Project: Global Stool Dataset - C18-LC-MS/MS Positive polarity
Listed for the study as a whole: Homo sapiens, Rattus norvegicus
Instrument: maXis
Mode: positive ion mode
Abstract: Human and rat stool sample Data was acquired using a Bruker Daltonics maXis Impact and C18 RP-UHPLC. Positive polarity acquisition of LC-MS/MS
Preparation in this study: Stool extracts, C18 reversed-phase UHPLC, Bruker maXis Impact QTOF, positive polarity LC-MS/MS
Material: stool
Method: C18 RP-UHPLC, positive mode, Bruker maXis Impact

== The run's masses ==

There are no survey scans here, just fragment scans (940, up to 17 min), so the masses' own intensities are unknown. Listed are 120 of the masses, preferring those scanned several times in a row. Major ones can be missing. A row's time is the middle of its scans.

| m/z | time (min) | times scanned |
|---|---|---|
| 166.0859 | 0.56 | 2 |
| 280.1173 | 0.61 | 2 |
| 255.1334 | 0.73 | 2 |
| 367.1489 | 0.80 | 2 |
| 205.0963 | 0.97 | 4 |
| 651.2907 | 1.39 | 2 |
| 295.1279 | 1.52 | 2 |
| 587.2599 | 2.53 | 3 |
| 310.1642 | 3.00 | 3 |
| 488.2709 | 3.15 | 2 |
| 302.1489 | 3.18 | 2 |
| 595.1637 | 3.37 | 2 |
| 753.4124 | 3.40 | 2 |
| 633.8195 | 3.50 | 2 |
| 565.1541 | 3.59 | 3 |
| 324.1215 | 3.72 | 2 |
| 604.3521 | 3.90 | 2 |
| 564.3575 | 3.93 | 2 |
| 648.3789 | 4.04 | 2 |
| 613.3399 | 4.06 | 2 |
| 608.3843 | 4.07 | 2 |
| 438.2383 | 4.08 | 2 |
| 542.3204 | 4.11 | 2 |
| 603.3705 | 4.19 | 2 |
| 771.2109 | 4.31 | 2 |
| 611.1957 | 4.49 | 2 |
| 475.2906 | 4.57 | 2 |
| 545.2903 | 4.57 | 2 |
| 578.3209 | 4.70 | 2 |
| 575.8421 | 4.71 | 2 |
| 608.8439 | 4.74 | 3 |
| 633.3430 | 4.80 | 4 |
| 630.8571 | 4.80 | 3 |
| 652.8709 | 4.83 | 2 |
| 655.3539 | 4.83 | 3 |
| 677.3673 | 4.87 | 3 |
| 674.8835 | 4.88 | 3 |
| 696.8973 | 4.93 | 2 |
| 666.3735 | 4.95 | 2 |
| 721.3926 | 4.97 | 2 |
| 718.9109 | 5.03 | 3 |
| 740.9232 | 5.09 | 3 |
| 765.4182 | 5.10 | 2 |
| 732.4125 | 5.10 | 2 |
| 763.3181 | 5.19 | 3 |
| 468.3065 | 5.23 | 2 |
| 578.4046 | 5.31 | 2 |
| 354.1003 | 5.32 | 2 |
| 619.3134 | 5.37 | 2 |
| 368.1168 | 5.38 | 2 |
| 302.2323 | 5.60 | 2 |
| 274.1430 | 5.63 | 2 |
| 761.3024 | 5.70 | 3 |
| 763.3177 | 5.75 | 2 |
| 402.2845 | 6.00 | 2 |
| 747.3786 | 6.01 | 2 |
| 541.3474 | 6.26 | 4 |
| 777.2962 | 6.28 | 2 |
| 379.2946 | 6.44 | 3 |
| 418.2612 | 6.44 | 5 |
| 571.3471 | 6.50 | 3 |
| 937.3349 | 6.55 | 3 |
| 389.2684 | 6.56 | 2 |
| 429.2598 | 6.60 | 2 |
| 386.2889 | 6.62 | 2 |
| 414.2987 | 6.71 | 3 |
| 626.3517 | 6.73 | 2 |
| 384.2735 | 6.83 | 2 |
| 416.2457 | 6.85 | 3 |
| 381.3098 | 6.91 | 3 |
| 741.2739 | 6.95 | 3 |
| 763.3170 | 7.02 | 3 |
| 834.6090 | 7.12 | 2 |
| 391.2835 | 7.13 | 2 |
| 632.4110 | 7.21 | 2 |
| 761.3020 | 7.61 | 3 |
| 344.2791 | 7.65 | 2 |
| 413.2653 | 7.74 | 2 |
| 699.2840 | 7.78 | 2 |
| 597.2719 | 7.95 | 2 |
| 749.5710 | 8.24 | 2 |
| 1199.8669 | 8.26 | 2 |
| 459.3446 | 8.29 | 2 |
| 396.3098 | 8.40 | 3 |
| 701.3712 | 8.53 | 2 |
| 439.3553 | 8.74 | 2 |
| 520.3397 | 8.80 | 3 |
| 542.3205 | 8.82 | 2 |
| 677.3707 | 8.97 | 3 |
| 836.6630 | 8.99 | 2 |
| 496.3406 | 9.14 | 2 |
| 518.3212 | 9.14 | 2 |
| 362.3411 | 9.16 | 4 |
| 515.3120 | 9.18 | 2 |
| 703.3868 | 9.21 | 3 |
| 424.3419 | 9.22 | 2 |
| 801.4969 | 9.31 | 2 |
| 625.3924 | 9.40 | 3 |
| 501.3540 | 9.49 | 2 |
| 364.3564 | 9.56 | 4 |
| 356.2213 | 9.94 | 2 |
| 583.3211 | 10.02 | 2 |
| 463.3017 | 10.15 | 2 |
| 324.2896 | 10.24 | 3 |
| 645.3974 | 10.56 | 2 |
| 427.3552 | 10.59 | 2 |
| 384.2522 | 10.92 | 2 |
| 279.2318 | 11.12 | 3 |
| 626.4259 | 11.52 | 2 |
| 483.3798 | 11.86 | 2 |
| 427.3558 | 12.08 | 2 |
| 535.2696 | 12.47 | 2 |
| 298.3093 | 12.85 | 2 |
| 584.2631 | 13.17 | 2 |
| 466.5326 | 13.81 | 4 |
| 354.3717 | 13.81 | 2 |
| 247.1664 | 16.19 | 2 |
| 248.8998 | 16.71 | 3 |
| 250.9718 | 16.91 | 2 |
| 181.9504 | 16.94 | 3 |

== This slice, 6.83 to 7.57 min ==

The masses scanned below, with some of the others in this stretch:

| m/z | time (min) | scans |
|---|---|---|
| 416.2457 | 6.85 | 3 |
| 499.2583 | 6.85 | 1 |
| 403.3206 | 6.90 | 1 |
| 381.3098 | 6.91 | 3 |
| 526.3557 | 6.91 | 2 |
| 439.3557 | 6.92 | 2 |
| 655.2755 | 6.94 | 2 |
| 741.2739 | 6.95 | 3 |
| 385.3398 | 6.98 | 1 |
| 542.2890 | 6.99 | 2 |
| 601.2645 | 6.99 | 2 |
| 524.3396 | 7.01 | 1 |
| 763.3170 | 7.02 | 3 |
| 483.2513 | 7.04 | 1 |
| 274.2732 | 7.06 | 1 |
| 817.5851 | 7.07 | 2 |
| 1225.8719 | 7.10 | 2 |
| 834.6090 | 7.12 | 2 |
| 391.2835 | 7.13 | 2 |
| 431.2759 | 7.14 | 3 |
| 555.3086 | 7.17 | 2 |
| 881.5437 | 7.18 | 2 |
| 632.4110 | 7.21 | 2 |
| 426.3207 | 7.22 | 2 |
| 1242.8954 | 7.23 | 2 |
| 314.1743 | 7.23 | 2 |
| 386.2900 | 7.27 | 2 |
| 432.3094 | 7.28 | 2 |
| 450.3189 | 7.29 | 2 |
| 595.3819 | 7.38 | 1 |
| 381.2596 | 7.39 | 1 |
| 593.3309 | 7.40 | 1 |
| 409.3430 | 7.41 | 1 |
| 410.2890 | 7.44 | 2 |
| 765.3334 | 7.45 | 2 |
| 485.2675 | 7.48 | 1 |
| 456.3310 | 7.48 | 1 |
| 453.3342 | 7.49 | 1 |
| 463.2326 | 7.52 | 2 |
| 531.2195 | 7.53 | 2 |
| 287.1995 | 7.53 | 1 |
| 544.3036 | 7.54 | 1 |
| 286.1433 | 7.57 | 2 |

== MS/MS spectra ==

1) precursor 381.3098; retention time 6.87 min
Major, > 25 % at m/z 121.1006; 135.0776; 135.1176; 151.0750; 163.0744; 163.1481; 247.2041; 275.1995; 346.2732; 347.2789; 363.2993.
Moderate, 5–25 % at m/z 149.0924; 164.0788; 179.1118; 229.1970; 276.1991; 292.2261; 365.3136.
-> Best ion formula, uncertain: C22H41N2O3+.

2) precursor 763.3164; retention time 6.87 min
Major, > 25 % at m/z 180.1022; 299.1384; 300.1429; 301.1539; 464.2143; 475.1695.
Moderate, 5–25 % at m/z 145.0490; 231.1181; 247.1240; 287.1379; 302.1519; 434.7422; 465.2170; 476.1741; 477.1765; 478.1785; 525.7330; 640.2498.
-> Best ion formula, uncertain: C39H47N4O12+. Class: Tetrapyrroles and derivatives.
Peak formulas, by exact mass: 478.1785 C22H28N3O9+; 475.1695 C23H27N2O9+; 464.2143 C26H30N3O5+; 302.1519 C21H20NO+; 301.1539 C17H21N2O3+; 299.1384 C17H19N2O3+; 287.1379 C16H19N2O3+; 145.0490 C6H9O4+
Structure candidates for C39H46N4O12 [M+H]+, most likely first: C=CC1=C(C)C(=Cc2[nH]c(Cc3[nH]c(C=C4NC(=O)C(C)=C4C=C)c(C)c3CCC(=O)OOC3OC(CO)C(O)C(O)C3O)c(CCC(=O)O)c2C)NC1=O (7%); C=CC1=C(C)C(=O)NC1=Cc1[nH]c(Cc2[nH]c(C=C3NC(=O)C(C)=C3C=C)c(C)c2CCC(=O)OOC2OC(CO)C(O)C(O)C2O)c(CCC(=O)O)c1C (6%); C=CC1=C(C)C(=Cc2[nH]c(Cc3[nH]c(C=C4NC(=O)C(C)=C4C=C)c(C)c3CCC(=O)O)c(CCC(=O)OOC3OC(CO)C(O)C(O)C3O)c2C)NC1=O (5%); C=CC1=C(C)C(=CC2=NC(Cc3[nH]c(C=C4NC(=O)C(C)=C4C=C)c(C)c3CCC(=O)OC3OC(C(=O)O)C(O)C(O)C3O)C(CCC(=O)O)C2C)NC1=O (4%); C=CC1=C(C)C(=Cc2[nH]c(Cc3[nH]c(C=C4NC(=O)C(C=C)=C4C)c(C)c3CCC(=O)OOC3OC(CO)C(O)C(O)C3O)c(CCC(=O)O)c2C)NC1=O (3%); none of these (75%)

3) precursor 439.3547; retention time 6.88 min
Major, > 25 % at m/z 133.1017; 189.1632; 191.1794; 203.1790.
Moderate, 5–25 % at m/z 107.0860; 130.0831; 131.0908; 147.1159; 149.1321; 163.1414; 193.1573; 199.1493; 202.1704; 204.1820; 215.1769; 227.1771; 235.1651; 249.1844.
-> Best ion formula, uncertain: C30H47O2+. Class: Prenol lipids.
Peak formulas, by exact mass: 249.1844 C16H25O2+; 203.1790 C15H23+; 202.1704 C15H22+•; 193.1573 C13H21O+; 191.1794 C14H23+; 189.1632 C14H21+; 149.1321 C11H17+; 147.1159 C11H15+; 107.0860 C8H11+

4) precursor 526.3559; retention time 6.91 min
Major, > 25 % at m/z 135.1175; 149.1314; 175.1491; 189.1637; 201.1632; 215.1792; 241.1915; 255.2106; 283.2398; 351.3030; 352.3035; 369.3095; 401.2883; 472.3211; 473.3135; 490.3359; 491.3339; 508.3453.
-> Ion C29H52NO5S+, likely [M+H]+ of C29H51NO5S; structure open. Class: Steroids and steroid derivatives.
Peak formulas, by exact mass: 508.3453 C29H50NO4S+; 472.3211 C29H46NO2S+; 351.3030 C26H39+; 283.2398 C21H31+; 255.2106 C19H27+; 215.1792 C16H23+; 201.1632 C15H21+; 189.1637 C14H21+; 149.1314 C11H17+

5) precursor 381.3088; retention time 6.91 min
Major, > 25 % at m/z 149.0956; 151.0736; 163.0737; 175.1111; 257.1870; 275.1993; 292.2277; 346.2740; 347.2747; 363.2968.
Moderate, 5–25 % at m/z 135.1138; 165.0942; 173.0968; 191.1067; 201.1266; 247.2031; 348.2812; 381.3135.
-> Best ion formula, uncertain: C22H41N2O3+. This scan alone may not settle the call.

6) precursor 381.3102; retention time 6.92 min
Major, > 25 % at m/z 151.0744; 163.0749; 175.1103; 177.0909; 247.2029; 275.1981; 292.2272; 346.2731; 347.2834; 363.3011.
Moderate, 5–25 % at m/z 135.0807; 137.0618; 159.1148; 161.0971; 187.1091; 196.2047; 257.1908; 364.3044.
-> Best ion formula, uncertain: C22H41N2O3+.
Peak formulas, by exact mass: 346.2731 C22H36NO2+; 292.2272 C18H30NO2+; 196.2047 C13H26N+; 177.0909 C11H13O2+; 175.1103 C12H15O+; 163.0749 C10H11O2+; 151.0744 C9H11O2+; 135.0807 C9H11O+

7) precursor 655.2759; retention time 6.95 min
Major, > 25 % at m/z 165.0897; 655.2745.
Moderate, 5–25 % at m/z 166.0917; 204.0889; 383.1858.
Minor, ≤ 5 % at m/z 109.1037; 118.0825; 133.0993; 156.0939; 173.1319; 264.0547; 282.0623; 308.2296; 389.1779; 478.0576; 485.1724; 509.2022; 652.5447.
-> Low-mass fragments fit 173.1319 C13H17+.

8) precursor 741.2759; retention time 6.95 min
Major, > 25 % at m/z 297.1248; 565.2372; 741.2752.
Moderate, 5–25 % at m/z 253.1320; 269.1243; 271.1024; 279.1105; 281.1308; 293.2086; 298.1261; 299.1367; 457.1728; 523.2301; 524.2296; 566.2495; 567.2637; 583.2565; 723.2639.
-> Precursor loses H2O to 723.2639.

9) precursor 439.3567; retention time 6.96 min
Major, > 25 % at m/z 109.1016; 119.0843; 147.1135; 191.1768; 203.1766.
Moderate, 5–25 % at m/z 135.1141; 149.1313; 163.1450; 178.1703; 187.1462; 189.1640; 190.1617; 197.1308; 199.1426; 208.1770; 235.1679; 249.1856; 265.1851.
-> Composition C30H47O2+; not identified further. Some main peaks are unassigned, so the spectrum may be mixed.

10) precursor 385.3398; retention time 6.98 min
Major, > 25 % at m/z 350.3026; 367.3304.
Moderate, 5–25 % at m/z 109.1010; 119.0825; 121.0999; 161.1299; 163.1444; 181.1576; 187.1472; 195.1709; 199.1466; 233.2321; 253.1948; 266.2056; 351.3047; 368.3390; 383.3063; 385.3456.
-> Best ion formula, uncertain: C22H45N2O3+. This scan alone may not settle the call.
Peak formulas, by exact mass: 367.3304 C22H43N2O2+; 350.3026 C22H40NO2+; 199.1466 C15H19+; 187.1472 C14H19+; 181.1576 C12H21O+; 163.1444 C7H19N2O2+; 121.0999 C9H13+; 109.1010 C8H13+

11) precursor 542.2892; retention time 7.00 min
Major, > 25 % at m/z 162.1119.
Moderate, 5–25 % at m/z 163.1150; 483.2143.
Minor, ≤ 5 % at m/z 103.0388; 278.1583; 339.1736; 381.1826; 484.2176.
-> Precursor loses C3H9N to 483.2143. Low-mass fragments fit 162.1119 C7H16NO3+.

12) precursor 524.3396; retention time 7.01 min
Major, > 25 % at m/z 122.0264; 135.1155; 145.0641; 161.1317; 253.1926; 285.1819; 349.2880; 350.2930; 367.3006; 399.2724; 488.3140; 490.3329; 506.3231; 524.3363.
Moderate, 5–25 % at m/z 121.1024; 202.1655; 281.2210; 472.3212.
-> Best ion formula, uncertain: C29H50NO5S+.

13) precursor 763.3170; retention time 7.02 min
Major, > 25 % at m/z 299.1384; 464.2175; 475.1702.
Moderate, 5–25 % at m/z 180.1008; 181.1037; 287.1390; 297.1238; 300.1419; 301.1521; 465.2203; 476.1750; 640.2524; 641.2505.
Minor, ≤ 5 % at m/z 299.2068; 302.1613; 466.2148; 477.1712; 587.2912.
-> Best ion formula, uncertain: C39H47N4O12+. Class: Tetrapyrroles and derivatives.
Peak formulas, by exact mass: 640.2524 C37H38NO9+; 475.1702 C23H27N2O9+; 301.1521 C17H21N2O3+; 299.1384 C17H19N2O3+; 287.1390 C16H19N2O3+; 180.1008 C10H14NO2+

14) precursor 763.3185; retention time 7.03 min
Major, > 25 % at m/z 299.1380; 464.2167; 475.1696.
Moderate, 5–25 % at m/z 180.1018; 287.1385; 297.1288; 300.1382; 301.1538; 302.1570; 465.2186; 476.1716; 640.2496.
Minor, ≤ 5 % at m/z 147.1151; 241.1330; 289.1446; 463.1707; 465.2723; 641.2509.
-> Best ion formula, uncertain: C39H47N4O12+.
Peak formulas, by exact mass: 475.1696 C23H27N2O9+; 464.2167 C26H30N3O5+; 301.1538 C17H21N2O3+; 299.1380 C17H19N2O3+; 297.1288 C10H21N2O8+; 287.1385 C16H19N2O3+; 180.1018 C10H14NO2+

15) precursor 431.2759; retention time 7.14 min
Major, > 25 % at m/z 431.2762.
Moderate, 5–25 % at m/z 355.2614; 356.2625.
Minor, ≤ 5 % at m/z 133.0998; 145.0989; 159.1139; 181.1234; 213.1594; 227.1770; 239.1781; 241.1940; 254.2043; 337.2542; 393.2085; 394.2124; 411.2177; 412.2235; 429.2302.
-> Composition C24H40NaO5+; not identified further.

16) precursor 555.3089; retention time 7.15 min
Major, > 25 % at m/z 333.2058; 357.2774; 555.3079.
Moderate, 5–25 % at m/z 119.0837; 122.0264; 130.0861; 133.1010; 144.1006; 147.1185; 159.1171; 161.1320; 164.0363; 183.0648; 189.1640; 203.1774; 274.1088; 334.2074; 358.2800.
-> Ranked ion formulas (unconfirmed): C28H47N2O7S+ 0.17. Low-mass fragments fit 161.1320 C12H17+, 133.1010 C10H13+, 130.0861 C6H12NO2+.

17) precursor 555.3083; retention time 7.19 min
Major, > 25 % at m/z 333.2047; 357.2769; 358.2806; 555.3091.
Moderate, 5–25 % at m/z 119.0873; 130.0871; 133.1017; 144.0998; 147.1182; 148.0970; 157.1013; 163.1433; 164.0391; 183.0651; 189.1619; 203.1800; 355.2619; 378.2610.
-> Best ion formula, uncertain: C28H47N2O7S+.
Peak formulas, by exact mass: 555.3091 C28H47N2O7S+ (precursor); 378.2610 C22H36NO4+; 357.2769 C24H37O2+; 355.2619 C24H35O2+; 333.2047 C20H29O4+; 189.1619 C14H21+; 183.0651 C9H11O4+; 164.0391 C8H8N2S+•; 163.1433 C7H19N2O2+; 157.1013 C12H13+; 148.0970 C6H14NO3+

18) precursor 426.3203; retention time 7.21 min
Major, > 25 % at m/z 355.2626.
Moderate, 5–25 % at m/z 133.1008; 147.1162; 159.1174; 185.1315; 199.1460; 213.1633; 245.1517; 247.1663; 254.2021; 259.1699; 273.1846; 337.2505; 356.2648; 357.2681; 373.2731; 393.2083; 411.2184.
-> [M+NH4]+ of C24H40O5: cholic acid, CC(CCC(=O)O)C1CCC2C3C(O)CC4CC(O)CCC4(C)C3CC(O)C12C, or an isomer much like it. Class: Steroids and steroid derivatives.
Peak formulas, by exact mass: 373.2731 C24H37O3+; 355.2626 C24H35O2+; 337.2505 C24H33O+; 213.1633 C16H21+; 185.1315 C14H17+; 147.1162 C11H15+; 133.1008 C10H13+
Structure candidates for C24H40O5 [M+NH4]+, most likely first: cholic acid, CC(CCC(=O)O)C1CCC2C3C(O)CC4CC(O)CCC4(C)C3CC(O)C12C (44%); Muricholic acid, CC(CCC(=O)O)C1CCC2C3C(O)C(O)C4CC(O)CCC4(C)C3CCC12C (10%); CC(CCC(=O)O)C1C(O)CC2C3C(O)CC4CCCCC4(C)C3CC(O)C21C (7%); CC(CCC(=O)O)C1CC(O)C2C3CCC4CC(O)CCC4(C)C3C(O)CC12C (5%); 1,3,12-Trihydroxycholan-24-oic acid, CC(CCC(=O)O)C1CCC2C3CCC4CC(O)CC(O)C4(C)C3CC(O)C12C (4%); none of these (30%)

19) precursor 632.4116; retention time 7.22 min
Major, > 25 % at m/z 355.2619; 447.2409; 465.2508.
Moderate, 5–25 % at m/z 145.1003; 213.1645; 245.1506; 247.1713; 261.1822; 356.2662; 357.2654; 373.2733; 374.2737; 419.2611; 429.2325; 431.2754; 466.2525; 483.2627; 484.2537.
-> Low-mass fragments fit 145.1003 C11H13+.

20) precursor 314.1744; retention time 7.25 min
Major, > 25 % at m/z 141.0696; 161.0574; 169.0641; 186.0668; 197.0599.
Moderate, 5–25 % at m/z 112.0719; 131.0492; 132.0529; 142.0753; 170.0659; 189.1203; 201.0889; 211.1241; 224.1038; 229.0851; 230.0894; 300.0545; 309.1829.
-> Best ion formula, uncertain: C19H24NO3+. This scan alone may not settle the call.
Peak formulas, by exact mass: 229.0851 C14H13O3+; 197.0599 C13H9O2+; 186.0668 C12H10O2+•; 169.0641 C12H9O+; 141.0696 C11H9+; 131.0492 C9H7O+

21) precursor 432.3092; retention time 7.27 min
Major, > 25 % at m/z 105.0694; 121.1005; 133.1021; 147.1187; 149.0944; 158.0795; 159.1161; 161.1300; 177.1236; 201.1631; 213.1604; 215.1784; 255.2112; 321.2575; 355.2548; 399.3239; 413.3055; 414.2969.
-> Composition C26H42NO4+; not identified further.

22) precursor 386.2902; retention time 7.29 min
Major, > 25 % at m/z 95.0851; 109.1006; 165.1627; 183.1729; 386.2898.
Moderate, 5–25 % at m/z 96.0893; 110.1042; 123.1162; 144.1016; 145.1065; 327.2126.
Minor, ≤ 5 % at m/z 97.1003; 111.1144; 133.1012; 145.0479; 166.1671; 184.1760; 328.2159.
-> Ion C21H40NO5+, likely [M+H]+ of C21H39NO5; structure open.
Peak formulas, by exact mass: 386.2898 C21H40NO5+ (precursor); 183.1729 C12H23O+; 165.1627 C12H21+; 145.0479 C6H9O4+; 144.1016 C7H14NO2+; 133.1012 C10H13+; 123.1162 C9H15+; 109.1006 C8H13+; 97.1003 C7H13+; 95.0851 C7H11+

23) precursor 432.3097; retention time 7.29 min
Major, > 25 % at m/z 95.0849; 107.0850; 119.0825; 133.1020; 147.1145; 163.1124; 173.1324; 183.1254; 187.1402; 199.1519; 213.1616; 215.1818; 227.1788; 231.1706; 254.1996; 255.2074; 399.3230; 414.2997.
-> Composition C26H42NO4+; not identified further. Some main peaks are unassigned, so the spectrum may be mixed.

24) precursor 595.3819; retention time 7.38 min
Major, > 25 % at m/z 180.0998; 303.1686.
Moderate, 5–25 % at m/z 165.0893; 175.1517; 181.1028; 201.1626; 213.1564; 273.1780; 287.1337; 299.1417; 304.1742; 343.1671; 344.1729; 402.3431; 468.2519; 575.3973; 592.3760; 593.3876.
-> Best ion formula, uncertain: C33H55O9+. This scan alone may not settle the call.

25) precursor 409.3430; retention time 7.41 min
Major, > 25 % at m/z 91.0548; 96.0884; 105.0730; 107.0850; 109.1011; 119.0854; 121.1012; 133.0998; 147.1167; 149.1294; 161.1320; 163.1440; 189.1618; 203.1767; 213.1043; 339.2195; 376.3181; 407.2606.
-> Low-mass fragments fit 161.1320 C12H17+, 147.1167 C11H15+, 133.0998 C10H13+, 121.1012 C9H13+, 119.0854 C9H11+, 109.1011 C8H13+, 107.0850 C8H11+.

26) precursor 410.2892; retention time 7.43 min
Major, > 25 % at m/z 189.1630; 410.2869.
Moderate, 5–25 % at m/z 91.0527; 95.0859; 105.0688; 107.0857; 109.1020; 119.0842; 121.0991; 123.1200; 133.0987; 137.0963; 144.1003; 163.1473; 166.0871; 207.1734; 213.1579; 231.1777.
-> Best ion formula, uncertain: C23H40NO5+.

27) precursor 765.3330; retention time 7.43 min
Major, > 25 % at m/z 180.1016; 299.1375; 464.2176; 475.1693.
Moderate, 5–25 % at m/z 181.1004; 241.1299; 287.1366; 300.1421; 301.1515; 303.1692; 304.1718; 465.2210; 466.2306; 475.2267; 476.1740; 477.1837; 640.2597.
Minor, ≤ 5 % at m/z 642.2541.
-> Ion C39H49N4O12+, likely [M+H]+ of C39H48N4O12; structure open. Class: Tetrapyrroles and derivatives.
Peak formulas, by exact mass: 477.1837 C23H29N2O9+; 475.1693 C23H27N2O9+; 466.2306 C26H32N3O5+; 303.1692 C17H23N2O3+; 299.1375 C17H19N2O3+; 287.1366 C16H19N2O3+; 181.1004 C14H13+; 180.1016 C10H14NO2+

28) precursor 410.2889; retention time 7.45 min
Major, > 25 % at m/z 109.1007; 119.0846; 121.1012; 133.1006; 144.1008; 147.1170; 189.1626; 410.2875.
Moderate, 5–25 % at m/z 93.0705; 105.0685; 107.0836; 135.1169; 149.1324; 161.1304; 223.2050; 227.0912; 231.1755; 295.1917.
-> Best ion formula, uncertain: C23H40NO5+.
Peak formulas, by exact mass: 410.2875 C23H40NO5+ (precursor); 295.1917 C20H25NO+•; 227.0912 C11H15O5+; 223.2050 C15H27O+; 189.1626 C14H21+; 149.1324 C11H17+; 147.1170 C11H15+; 135.1169 C10H15+; 133.1006 C10H13+; 121.1012 C9H13+; 119.0846 C9H11+; 109.1007 C8H13+; 105.0685 C8H9+

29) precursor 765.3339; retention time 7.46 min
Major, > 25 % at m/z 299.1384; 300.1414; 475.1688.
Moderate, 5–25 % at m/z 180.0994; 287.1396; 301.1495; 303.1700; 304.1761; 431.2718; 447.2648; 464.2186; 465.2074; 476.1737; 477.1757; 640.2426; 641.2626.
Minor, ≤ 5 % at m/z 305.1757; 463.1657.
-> Ion C39H49N4O12+, likely [M+H]+ of C39H48N4O12; structure open. Class: Tetrapyrroles and derivatives.
Peak formulas, by exact mass: 475.1688 C23H27N2O9+; 464.2186 C31H30NO3+; 463.1657 C17H27N4O11+; 303.1700 C17H23N2O3+; 299.1384 C17H19N2O3+

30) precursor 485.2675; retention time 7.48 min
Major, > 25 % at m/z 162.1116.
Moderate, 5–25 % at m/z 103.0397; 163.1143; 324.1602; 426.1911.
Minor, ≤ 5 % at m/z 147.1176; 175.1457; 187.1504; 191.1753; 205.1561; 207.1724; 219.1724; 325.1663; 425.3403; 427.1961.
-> Ranked ion formulas (unconfirmed): C24H41N2O6S+ 0.12.

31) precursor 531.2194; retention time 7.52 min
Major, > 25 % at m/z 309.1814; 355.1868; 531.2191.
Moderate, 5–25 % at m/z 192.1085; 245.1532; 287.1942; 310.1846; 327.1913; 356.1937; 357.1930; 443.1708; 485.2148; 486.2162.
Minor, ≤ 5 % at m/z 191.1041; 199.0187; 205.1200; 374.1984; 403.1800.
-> Ion C26H36NaO10+, likely [M+Na]+ of C26H36O10; structure open.
Peak formulas, by exact mass: 531.2191 C26H36NaO10+ (precursor); 485.2148 C25H34NaO8+; 356.1937 C20H29NaO4+•; 355.1868 C20H28NaO4+; 327.1913 C19H28NaO3+; 309.1814 C19H26NaO2+; 245.1532 C16H21O2+; 205.1200 C11H18NaO2+; 191.1041 C10H16NaO2+

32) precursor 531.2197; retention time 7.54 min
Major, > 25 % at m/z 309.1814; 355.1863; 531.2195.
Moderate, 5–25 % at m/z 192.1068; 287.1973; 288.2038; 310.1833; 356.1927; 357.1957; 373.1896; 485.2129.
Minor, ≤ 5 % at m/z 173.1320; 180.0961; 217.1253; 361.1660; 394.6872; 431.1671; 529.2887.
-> Ion C26H36NaO10+, likely [M+Na]+ of C26H36O10; structure open.
Peak formulas, by exact mass: 531.2195 C26H36NaO10+ (precursor); 485.2129 C25H34NaO8+; 356.1927 C20H29NaO4+•; 355.1863 C20H28NaO4+; 309.1814 C19H26NaO2+; 287.1973 C17H28NaO2+; 173.1320 C13H17+

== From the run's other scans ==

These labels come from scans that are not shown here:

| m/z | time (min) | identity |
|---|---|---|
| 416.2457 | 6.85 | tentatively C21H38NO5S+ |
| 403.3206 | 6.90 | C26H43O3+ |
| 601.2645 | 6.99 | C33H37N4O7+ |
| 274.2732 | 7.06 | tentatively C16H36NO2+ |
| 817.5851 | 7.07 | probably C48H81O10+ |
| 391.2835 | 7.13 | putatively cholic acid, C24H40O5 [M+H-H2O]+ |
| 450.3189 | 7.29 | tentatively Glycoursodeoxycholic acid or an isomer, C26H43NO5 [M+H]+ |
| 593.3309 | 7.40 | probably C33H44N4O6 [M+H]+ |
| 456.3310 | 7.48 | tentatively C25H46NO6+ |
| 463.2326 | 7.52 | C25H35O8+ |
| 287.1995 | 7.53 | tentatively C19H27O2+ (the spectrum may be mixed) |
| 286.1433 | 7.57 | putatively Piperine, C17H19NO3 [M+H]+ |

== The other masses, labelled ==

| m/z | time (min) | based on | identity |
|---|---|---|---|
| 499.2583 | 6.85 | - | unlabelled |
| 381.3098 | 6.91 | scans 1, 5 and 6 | tentatively C22H41N2O3+ |
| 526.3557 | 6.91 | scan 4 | probably C29H51NO5S [M+H]+ |
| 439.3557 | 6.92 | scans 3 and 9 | tentatively C30H47O2+ |
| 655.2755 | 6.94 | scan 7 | unlabelled |
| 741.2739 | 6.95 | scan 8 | unlabelled |
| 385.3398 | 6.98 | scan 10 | tentatively C22H45N2O3+ |
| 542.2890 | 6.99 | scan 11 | unlabelled |
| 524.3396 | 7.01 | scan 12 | tentatively C29H50NO5S+ |
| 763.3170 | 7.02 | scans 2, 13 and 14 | tentatively C39H47N4O12+ |
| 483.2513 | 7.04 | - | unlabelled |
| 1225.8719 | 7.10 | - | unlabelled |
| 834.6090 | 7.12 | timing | probably [2M+NH4]+ of the molecule that gives 391.2835 (putatively cholic acid) |
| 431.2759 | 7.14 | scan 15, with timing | probably [M+Na]+ of the molecule that gives 426.3207 (cholic acid or an isomer) |
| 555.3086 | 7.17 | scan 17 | tentatively C28H47N2O7S+ |
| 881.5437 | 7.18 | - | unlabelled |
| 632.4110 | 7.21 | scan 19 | unlabelled |
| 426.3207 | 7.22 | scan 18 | cholic acid or an isomer, C24H40O5 [M+NH4]+ |
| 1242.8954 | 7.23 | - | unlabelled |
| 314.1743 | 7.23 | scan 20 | tentatively C19H24NO3+ |
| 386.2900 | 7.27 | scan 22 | probably C21H39NO5 [M+H]+ |
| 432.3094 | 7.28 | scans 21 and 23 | probably C26H42NO4+ |
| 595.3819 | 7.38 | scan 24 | tentatively C33H55O9+ |
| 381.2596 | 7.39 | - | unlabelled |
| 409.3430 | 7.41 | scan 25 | unlabelled |
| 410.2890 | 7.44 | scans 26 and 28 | tentatively C23H40NO5+ |
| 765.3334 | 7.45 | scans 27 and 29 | probably C39H48N4O12 [M+H]+ |
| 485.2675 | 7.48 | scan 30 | unlabelled |
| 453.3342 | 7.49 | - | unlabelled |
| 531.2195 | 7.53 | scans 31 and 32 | probably C26H36O10 [M+Na]+ |
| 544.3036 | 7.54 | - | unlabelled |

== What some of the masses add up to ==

- At 7.13 min, 2 masses probably come from one molecule, putatively cholic acid (C24H40O5): 391.2835 [M+H-H2O]+ and 834.6090 [2M+NH4]+.
- At 7.22 min, 2 masses probably come from one molecule, cholic acid or an isomer (C24H40O5): 426.3207 [M+NH4]+ and 431.2759 [M+Na]+.